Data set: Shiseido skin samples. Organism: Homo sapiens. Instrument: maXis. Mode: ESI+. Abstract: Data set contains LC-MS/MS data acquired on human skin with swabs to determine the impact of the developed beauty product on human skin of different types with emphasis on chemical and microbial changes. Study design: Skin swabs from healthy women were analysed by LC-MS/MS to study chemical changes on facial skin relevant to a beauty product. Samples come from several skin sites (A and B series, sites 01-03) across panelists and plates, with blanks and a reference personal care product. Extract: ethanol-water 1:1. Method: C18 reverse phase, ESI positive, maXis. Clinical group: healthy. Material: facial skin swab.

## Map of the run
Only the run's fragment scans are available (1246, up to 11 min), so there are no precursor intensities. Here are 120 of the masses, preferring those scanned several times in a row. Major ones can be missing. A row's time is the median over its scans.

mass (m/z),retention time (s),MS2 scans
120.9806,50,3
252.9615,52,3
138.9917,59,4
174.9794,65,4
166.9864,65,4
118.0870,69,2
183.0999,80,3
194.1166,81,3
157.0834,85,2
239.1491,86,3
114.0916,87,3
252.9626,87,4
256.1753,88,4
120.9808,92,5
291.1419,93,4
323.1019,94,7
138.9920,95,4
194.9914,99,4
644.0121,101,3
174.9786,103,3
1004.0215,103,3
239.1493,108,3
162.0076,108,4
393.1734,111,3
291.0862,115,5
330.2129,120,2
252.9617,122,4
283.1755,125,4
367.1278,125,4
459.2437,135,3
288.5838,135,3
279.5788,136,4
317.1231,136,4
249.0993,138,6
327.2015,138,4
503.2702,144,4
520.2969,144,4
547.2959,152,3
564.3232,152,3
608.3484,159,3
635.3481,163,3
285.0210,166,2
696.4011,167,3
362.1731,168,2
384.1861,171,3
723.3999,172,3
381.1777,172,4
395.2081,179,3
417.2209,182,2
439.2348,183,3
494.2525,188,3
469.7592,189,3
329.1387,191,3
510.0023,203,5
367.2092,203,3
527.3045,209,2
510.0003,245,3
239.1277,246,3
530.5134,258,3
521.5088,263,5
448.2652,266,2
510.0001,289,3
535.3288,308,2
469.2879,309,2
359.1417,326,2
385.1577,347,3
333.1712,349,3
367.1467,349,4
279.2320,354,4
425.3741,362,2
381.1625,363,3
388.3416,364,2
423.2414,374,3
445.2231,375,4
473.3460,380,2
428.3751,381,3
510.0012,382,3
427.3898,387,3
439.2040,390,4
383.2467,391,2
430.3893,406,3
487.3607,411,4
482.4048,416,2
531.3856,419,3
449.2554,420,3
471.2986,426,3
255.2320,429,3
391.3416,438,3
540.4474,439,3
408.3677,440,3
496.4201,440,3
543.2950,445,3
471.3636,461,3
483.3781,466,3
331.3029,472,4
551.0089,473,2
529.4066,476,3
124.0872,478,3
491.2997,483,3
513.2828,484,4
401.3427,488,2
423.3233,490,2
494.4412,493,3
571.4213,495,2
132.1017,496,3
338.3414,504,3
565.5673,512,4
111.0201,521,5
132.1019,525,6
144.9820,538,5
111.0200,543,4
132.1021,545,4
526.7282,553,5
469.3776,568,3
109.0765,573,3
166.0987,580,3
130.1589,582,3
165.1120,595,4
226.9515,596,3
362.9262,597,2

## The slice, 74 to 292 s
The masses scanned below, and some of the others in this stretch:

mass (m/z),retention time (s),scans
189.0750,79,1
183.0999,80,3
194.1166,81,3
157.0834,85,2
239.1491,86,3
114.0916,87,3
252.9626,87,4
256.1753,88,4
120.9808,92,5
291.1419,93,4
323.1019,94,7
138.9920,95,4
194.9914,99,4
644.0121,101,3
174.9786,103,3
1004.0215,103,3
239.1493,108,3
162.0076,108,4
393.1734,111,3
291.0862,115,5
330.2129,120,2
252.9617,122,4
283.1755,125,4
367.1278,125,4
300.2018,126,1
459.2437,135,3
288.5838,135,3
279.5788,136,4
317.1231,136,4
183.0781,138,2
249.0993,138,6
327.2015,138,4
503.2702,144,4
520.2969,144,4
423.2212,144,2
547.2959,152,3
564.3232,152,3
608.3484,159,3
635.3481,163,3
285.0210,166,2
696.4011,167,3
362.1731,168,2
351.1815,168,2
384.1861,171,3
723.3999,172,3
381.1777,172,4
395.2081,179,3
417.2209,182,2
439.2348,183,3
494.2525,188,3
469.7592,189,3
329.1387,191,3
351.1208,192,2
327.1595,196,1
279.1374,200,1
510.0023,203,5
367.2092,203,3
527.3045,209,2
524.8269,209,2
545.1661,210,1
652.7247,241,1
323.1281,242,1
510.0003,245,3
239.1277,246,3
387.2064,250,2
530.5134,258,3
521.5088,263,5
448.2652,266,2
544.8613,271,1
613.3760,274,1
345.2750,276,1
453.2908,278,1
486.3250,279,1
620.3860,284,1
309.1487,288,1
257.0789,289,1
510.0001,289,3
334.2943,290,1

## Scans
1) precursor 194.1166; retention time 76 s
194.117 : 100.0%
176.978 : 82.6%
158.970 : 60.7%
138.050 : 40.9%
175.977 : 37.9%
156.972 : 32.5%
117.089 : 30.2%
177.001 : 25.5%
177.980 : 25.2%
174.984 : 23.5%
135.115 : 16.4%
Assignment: Ion formula probably C11H16NO2+. This scan alone may not settle the call. Some main peaks are unassigned, so the spectrum may be mixed.

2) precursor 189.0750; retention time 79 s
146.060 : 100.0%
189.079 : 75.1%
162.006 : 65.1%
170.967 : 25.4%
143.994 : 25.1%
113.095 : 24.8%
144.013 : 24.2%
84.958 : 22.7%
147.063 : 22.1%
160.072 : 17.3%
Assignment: Ion formula probably C11H10NO2+. The selected precursor is its M+1 isotope peak.

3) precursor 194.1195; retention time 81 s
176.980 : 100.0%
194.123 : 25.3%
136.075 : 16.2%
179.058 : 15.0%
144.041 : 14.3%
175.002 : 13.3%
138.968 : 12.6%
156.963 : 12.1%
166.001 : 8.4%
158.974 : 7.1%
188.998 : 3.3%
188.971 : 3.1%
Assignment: Reads as inorganic or metal-containing ion. This scan alone may not settle the call. Estimated probability 0.77.

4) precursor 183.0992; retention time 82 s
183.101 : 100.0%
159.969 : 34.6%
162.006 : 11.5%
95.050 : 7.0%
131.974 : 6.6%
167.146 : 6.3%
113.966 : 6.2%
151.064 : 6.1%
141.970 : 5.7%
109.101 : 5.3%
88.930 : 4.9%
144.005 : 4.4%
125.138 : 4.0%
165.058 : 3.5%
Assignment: Reads as inorganic or metal-containing ion. This scan alone may not settle the call. Estimated probability 0.78.

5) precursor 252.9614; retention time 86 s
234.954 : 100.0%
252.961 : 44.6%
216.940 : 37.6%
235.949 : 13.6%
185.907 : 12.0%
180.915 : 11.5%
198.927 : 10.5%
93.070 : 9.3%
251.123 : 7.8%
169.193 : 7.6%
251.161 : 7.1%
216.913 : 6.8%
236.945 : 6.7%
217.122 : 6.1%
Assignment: Reads as inorganic or metal-containing ion. Estimated probability 0.80.

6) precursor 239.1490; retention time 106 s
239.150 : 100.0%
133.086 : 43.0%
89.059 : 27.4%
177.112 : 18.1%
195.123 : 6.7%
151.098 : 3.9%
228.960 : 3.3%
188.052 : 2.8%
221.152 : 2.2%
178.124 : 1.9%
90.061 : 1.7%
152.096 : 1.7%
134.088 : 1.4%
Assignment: [M+H]+ of C10H22O6: pentaethylene glycol, OCCOCCOCCOCCOCCO. Estimated probability 0.92. Likely class: Organooxygen compounds.
Annotated peaks:
  239.150: C10H23O6+ precursor
  195.123: C8H19O5+ (loss of C2H4O)
  177.112: C8H17O4+ (*CCOCCOCCOCCO)
  151.098: C6H15O4+ (*OCCOCCOCCO)
  133.086: C6H13O3+ (*CCOCCOCCO)
  89.059: C4H9O2+ (*CCOCCO)
Candidates for C10H22O6 [M+H]+, with the chance of each:
  pentaethylene glycol, OCCOCCOCCOCCOCCO (0.92)
  none of these (0.08)

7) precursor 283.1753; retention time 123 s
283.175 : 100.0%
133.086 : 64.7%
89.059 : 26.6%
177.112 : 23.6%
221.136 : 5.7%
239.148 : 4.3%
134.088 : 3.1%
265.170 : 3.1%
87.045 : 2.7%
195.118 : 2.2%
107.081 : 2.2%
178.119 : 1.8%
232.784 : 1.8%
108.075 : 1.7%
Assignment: Level 3: C12H26O7 | [M+H]+ | Hexaethylene glycol or isomer | OCCOCCOCCOCCOCCOCCO. (Organooxygen compounds).
Annotated peaks:
  283.175: C12H27O7+ precursor
  239.148: C10H23O6+ (loss of C2H4O)
  177.112: C8H17O4+
  133.086: C6H13O3+
  89.059: C4H9O2+
  87.045: C4H7O2+

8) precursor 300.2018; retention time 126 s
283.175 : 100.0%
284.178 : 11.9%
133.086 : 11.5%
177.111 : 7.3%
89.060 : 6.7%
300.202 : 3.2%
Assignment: Comes out with scan 7, and together they fit one molecule, C12H26O7, as [M+H]+ there and [M+NH4]+ here. [M+NH4]+ of C12H26O7: Hexaethylene glycol, OCCOCCOCCOCCOCCOCCO. Estimated probability 0.96. Likely class: Organooxygen compounds.
Annotated peaks:
  300.202: C12H30NO7+ precursor
  283.175: C12H27O7+ (loss of NH3)
  133.086: C6H13O3+ (*CCOCCOCCO)
  89.060: C4H9O2+ (*CCOCCO)
Candidates for C12H26O7 [M+NH4]+, with the chance of each:
  Hexaethylene glycol, OCCOCCOCCOCCOCCOCCO (0.96)
  none of these (0.04)

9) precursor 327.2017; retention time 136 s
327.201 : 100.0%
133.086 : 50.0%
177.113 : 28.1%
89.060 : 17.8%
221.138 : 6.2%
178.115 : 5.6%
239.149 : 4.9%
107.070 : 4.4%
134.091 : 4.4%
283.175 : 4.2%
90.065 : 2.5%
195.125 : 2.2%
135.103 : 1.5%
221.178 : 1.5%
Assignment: [M+H]+ of C14H30O8: heptaethylene glycol, OCCOCCOCCOCCOCCOCCOCCO. Estimated probability 0.95. Likely class: Organooxygen compounds.
Annotated peaks:
  327.201: C14H31O8+ precursor
  283.175: C12H27O7+ (loss of C2H4O)
  239.149: C10H23O6+ (*OCCOCCOCCOCCOCCO)
  221.138: C10H21O5+ (*CCOCCOCCOCCOCCO)
  195.125: C8H19O5+ (*OCCOCCOCCOCCO)
  177.113: C8H17O4+ (*CCOCCOCCOCCO)
  133.086: C6H13O3+ (*CCOCCOCCO)
  107.070: C4H11O3+ (*OCCOCCO)
  89.060: C4H9O2+ (*CCOCCO)
Candidates for C14H30O8 [M+H]+, with the chance of each:
  heptaethylene glycol, OCCOCCOCCOCCOCCOCCOCCO (0.95)
  none of these (0.05)

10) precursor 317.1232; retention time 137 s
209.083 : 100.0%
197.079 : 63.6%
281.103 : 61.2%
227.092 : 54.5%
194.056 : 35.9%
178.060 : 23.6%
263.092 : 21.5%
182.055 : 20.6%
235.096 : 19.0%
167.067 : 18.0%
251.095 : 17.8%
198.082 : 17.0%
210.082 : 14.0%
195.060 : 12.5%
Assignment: Ion C14H21O8+, likely [M+H]+ of C14H20O8; structure open. Estimated probability 0.95.
Annotated peaks:
  281.103: C14H17O6+ (loss of 2 H2O)
  263.092: C14H15O5+ (loss of 3 H2O)
  235.096: C13H15O4+
  227.092: C11H15O5+ (loss of C3H6O3)
  209.083: C11H13O4+
  197.079: C10H13O4+

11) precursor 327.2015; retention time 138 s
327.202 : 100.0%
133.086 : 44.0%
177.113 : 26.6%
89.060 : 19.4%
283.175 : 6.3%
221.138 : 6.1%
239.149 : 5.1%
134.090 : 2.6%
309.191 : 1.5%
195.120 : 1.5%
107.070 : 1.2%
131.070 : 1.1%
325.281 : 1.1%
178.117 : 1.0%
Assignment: [M+H]+ of C14H30O8: heptaethylene glycol, OCCOCCOCCOCCOCCOCCOCCO. Estimated probability 0.96. Likely class: Organooxygen compounds.
Annotated peaks:
  327.202: C14H31O8+ precursor
  283.175: C12H27O7+ (loss of C2H4O)
  239.149: C10H23O6+ (*OCCOCCOCCOCCOCCO)
  221.138: C10H21O5+ (*CCOCCOCCOCCOCCO)
  177.113: C8H17O4+ (*CCOCCOCCOCCO)
  133.086: C6H13O3+ (*CCOCCOCCO)
  89.060: C4H9O2+ (*CCOCCO)
Candidates for C14H30O8 [M+H]+, with the chance of each:
  heptaethylene glycol, OCCOCCOCCOCCOCCOCCOCCO (0.96)
  none of these (0.04)

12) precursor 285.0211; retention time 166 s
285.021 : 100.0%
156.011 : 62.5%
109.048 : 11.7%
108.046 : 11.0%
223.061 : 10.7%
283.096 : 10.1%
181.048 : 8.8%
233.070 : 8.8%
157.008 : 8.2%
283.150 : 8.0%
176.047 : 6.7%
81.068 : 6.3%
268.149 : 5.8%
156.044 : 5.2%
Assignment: [M+H]+ of C10H9ClN4O2S: Sulfaclozine, Nc1ccc(S(=O)(=O)Nc2cncc(Cl)n2)cc1, or an isomer much like it. Estimated probability 1.00. Likely class: Benzene and substituted derivatives.
Annotated peaks:
  285.021: C10H10ClN4O2S+ precursor
  176.047: C8H6N3O2+
  156.011: C6H6NO2S+
  108.046: C6H6NO+
Candidates for C10H9ClN4O2S [M+H]+, with the chance of each:
  Sulfaclozine, Nc1ccc(S(=O)(=O)Nc2cncc(Cl)n2)cc1 (0.43)
  Sulfachloropyridazine, Nc1ccc(S(=O)(=O)Nc2ccc(Cl)nn2)cc1 (0.23)
  none of these (0.34)

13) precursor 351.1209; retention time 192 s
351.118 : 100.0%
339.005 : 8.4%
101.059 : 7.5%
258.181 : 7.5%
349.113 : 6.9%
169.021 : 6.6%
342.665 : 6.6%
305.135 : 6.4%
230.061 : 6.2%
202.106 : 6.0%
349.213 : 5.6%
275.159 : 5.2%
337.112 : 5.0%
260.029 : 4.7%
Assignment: Ion formula probably C19H20NaO5+. Another ion of the same compound would help confirm this.

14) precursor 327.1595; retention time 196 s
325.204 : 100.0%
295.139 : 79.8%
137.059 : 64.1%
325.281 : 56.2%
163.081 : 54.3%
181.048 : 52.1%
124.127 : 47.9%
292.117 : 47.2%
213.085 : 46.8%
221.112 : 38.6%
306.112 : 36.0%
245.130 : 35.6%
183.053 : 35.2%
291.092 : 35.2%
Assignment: Ion formula probably C20H23O4+. Some main peaks are unassigned, so the spectrum may be mixed.

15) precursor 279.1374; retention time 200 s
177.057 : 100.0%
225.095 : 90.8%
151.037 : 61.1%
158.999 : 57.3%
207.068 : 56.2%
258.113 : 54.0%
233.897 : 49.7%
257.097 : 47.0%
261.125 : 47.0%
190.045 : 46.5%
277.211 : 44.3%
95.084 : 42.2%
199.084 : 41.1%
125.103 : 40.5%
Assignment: Composition C19H19O2+; not identified further. Another ion of the same compound would help confirm this. Some main peaks are unassigned, so the spectrum may be mixed.

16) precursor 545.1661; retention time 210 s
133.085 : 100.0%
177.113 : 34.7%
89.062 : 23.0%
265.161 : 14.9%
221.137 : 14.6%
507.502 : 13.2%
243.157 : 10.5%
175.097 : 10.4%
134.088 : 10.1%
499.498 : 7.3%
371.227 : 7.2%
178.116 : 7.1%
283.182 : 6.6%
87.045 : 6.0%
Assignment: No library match. No formula scored well. Low-mass fragments fit 89.062 C4H9O2+, 87.045 C4H7O2+. Commonly read as 89.062 (polyethylene glycol unit), though other structures fit.

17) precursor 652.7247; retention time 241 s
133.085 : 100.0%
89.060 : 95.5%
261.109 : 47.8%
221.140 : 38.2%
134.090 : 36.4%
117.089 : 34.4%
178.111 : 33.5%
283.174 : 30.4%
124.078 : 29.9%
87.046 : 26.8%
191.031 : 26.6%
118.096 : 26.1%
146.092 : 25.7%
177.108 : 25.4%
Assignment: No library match. No formula scored well. Low-mass fragments fit 118.096 C4H12N3O+, 89.060 C4H9O2+. Commonly read as 89.060 (polyethylene glycol unit), though other structures fit.

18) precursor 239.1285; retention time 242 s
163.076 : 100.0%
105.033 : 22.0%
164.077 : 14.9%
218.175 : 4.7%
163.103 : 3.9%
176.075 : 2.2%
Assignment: Ion C13H19O4+, likely [M+H]+ of C13H18O4; structure open. Estimated probability 1.00. Likely class: Benzene and substituted derivatives.
Annotated peaks:
  163.076: C10H11O2+ (loss of C3H8O2)
  105.033: C7H5O+

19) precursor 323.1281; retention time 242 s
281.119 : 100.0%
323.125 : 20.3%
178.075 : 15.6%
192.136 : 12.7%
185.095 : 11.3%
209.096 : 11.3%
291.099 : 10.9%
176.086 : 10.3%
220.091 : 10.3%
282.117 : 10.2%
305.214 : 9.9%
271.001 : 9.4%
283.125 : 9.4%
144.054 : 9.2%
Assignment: Ion formula probably C20H19O4+. Estimated probability 0.60.
Annotated peaks:
  323.125: C20H19O4+ precursor
  291.099: C19H15O3+ (loss of CH4O)
  281.119: C18H17O3+ (loss of C2H2O)
  209.096: C15H13O+
  185.095: C13H13O+

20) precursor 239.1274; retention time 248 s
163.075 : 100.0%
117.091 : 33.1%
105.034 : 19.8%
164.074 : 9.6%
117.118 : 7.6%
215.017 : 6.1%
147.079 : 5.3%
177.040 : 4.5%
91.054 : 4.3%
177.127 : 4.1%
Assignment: Ion C13H19O4+, likely [M+H]+ of C13H18O4; structure open. Estimated probability 0.96. Likely class: Benzene and substituted derivatives.
Annotated peaks:
  177.127: C12H17O+ (loss of CH2O3)
  163.075: C10H11O2+ (loss of C3H8O2)
  147.079: C10H11O+ (loss of C3H8O3)
  117.091: C6H13O2+
  105.034: C7H5O+
  91.054: C7H7+

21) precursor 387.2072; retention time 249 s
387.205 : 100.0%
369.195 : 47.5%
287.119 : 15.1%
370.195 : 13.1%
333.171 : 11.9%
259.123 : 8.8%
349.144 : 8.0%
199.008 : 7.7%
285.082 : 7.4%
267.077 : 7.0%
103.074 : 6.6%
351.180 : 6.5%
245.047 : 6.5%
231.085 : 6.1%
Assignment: Formula C22H27FN2O3 ([M+H]+), rings plus double bonds: 10. No structure assigned.
Annotated peaks:
  387.205: C22H28FN2O3+ precursor
  369.195: C22H26FN2O2+ (loss of H2O)
  287.119: C16H16FN2O2+
  259.123: C15H16FN2O+
  103.074: C5H11O2+

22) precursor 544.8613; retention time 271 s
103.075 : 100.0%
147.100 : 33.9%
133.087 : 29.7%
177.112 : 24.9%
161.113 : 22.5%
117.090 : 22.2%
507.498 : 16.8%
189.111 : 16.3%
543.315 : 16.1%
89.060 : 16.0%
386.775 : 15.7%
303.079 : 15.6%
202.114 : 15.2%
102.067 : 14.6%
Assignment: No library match. No formula scored well. Low-mass fragments fit 89.060 C4H9O2+. Commonly read as 89.060 (polyethylene glycol unit), though other structures fit.

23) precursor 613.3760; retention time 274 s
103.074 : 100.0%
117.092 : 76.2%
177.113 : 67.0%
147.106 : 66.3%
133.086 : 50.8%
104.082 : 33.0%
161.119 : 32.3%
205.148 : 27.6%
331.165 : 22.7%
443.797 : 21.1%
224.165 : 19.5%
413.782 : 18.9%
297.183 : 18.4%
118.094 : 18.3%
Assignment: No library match. No formula scored well. Low-mass fragments fit 104.082 C3H10N3O+.

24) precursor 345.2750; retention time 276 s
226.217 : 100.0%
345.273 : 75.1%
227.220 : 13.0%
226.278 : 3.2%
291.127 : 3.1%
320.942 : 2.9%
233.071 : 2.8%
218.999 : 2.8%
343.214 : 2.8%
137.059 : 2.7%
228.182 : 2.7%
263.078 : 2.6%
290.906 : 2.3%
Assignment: Ion C18H37N2O4+, likely [M+H]+ of C18H36N2O4; structure open. This scan alone may not settle the call. Estimated probability 0.78.
Annotated peaks:
  345.273: C18H37N2O4+ precursor
  226.217: C14H28NO+
Candidates for C18H36N2O4 [M+H]+, with the chance of each:
  CCCCCCCCCCCC(=O)NCCN(CCO)CC(=O)O (0.35)
  CCCCCCCCCCCC(=O)N(CCO)CCNCC(=O)O (0.03)
  none of these (0.62)

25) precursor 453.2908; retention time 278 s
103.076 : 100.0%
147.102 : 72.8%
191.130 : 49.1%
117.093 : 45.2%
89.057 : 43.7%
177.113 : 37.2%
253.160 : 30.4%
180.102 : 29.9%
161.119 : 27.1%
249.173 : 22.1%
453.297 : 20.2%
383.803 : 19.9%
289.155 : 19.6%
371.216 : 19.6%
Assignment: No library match. No formula scored well. Low-mass fragments fit 117.093 C6H13O2+.

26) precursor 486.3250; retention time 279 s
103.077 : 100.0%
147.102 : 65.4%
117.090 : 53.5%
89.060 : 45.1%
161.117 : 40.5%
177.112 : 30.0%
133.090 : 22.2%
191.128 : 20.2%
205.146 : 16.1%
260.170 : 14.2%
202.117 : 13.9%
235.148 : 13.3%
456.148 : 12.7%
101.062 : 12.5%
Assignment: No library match. No formula scored well. Low-mass fragments fit 103.077 C5H11O2+, 89.060 C4H9O2+. Commonly read as 89.060 (polyethylene glycol unit), though other structures fit.

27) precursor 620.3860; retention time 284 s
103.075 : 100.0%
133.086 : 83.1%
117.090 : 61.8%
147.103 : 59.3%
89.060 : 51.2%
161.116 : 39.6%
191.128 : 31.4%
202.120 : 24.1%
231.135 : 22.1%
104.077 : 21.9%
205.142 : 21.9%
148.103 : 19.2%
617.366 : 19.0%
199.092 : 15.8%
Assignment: Ion formula probably C27H58NO14+. Estimated probability 0.58.
Annotated peaks:
  205.142: C10H21O4+
  191.128: C9H19O4+
  161.116: C8H17O3+
  147.103: C7H15O3+
  133.086: C6H13O3+
  117.090: C6H13O2+
  103.075: C5H11O2+
  89.060: C4H9O2+

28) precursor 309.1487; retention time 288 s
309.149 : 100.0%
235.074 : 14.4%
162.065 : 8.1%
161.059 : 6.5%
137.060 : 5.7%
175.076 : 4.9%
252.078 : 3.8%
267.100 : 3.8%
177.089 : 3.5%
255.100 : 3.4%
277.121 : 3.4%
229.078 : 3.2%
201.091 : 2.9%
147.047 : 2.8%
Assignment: Ion formula probably C20H21O3+. Estimated probability 0.56.
Annotated peaks:
  309.149: C20H21O3+ precursor
  277.121: C19H17O2+ (loss of CH4O)
  267.100: C17H15O3+ (loss of C3H6)
  255.100: C16H15O3+ (loss of C4H6)
  235.074: C16H11O2+ (loss of C4H10O)
  201.091: C13H13O2+
  177.089: C11H13O2+
  175.076: C11H11O2+
  161.059: C10H9O2+
  137.060: C8H9O2+

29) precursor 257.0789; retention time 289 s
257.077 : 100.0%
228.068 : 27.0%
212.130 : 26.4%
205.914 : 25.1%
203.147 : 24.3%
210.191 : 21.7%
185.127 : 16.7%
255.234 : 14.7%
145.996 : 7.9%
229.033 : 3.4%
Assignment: Ion formula probably C13H14NaO4+. Another ion of the same compound would help confirm this.

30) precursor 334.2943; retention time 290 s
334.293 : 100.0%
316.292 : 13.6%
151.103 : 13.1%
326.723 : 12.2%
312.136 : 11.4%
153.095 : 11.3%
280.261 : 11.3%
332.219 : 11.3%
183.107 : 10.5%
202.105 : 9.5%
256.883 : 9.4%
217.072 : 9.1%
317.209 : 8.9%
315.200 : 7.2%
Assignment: Ion formula probably C18H40NO4+. This scan alone may not settle the call.

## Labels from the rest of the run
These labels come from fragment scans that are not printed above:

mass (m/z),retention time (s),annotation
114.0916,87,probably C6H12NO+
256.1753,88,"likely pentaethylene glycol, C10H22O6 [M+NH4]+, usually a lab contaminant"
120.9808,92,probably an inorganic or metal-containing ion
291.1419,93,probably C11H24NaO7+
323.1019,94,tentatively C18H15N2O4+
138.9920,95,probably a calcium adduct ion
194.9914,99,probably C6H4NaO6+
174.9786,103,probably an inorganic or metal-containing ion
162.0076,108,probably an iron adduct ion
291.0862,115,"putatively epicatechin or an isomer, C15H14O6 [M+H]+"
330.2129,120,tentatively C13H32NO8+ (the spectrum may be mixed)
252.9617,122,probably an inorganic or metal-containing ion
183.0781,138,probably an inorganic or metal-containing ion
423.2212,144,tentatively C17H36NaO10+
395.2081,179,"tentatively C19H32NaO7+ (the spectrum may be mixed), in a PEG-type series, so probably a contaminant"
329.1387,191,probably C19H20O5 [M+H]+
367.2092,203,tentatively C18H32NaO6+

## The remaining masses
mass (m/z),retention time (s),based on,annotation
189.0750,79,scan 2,perhaps an isotope peak of C11H10NO2+
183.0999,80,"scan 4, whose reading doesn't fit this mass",no label
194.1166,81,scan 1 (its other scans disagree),tentatively C11H16NO2+ (the spectrum may be mixed)
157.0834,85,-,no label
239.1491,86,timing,"probably [M+H]+ of the molecule that gives 256.1753 (likely pentaethylene glycol), usually a lab contaminant"
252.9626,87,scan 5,probably an inorganic or metal-containing ion
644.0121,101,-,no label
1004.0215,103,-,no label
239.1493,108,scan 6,"pentaethylene glycol, C10H22O6 [M+H]+, usually a lab contaminant"
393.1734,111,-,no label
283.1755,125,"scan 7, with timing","probably [M+H]+ of the molecule that gives 300.2018 (Hexaethylene glycol), usually a lab contaminant"
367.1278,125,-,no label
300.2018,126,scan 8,"Hexaethylene glycol, C12H26O7 [M+NH4]+, usually a lab contaminant"
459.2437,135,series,"probably an ethoxylated polymer, one of a series 44.026 Da apart in neutral mass"
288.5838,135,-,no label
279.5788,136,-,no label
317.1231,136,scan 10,probably C14H20O8 [M+H]+
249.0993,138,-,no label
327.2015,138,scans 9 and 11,"heptaethylene glycol, C14H30O8 [M+H]+, usually a lab contaminant"
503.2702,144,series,"probably an ethoxylated polymer, one of a series 44.026 Da apart in neutral mass"
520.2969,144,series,"probably an ethoxylated polymer, one of a series 44.026 Da apart in neutral mass"
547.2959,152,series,"probably an ethoxylated polymer, one of a series 44.026 Da apart in neutral mass"
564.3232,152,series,"probably an ethoxylated polymer, one of a series 44.026 Da apart in neutral mass"
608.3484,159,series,"probably an ethoxylated polymer, one of a series 44.026 Da apart in neutral mass"
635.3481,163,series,"probably an ethoxylated polymer, one of a series 44.026 Da apart in neutral mass"
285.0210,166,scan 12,"Sulfaclozine or an isomer, C10H9ClN4O2S [M+H]+, often an added standard"
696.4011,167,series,"probably an ethoxylated polymer, one of a series 44.026 Da apart in neutral mass"
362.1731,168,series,"probably an ethoxylated polymer, one of a series 44.026 Da apart in neutral mass"
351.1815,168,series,"probably an ethoxylated polymer, one of a series 44.026 Da apart in neutral mass"
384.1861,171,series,"probably an ethoxylated polymer, one of a series 44.026 Da apart in neutral mass"
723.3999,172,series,"probably an ethoxylated polymer, one of a series 44.026 Da apart in neutral mass"
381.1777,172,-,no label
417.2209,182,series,"probably an ethoxylated polymer, one of a series 44.026 Da apart in neutral mass"
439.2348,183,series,"probably an ethoxylated polymer, one of a series 44.026 Da apart in neutral mass"
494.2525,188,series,"probably an ethoxylated polymer, one of a series 44.026 Da apart in neutral mass"
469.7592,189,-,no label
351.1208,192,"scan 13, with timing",probably [M+Na]+ of the molecule that gives 329.1387 (C19H20O5)
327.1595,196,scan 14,tentatively C20H23O4+ (the spectrum may be mixed)
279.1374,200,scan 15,probably C19H19O2+ (the spectrum may be mixed)
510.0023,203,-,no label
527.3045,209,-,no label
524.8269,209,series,"probably an ethoxylated polymer, one of a series 44.026 Da apart in neutral mass"
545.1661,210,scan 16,no label
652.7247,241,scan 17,no label
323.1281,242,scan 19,tentatively C20H19O4+
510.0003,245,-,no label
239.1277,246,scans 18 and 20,probably C13H18O4 [M+H]+
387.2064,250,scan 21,probably C22H27FN2O3 [M+H]+
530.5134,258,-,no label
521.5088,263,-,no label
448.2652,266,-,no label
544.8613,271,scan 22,no label
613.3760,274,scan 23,no label
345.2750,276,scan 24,probably C18H36N2O4 [M+H]+
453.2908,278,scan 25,no label
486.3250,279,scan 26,no label
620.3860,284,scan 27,tentatively C27H58NO14+
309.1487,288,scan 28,tentatively C20H21O3+
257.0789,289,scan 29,tentatively C13H14NaO4+
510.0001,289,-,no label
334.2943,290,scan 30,tentatively C18H40NO4+

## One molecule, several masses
- At 88 s, 2 masses probably come from one molecule, likely pentaethylene glycol (C10H22O6), usually a lab contaminant: 256.1753 [M+NH4]+ and 239.1491 [M+H]+.
- At 126 s, 2 masses probably come from one molecule, Hexaethylene glycol (C12H26O7), usually a lab contaminant: 300.2018 [M+NH4]+ and 283.1755 [M+H]+.
- At 191 s, 2 masses probably come from one molecule, C19H20O5: 329.1387 [M+H]+ and 351.1208 [M+Na]+.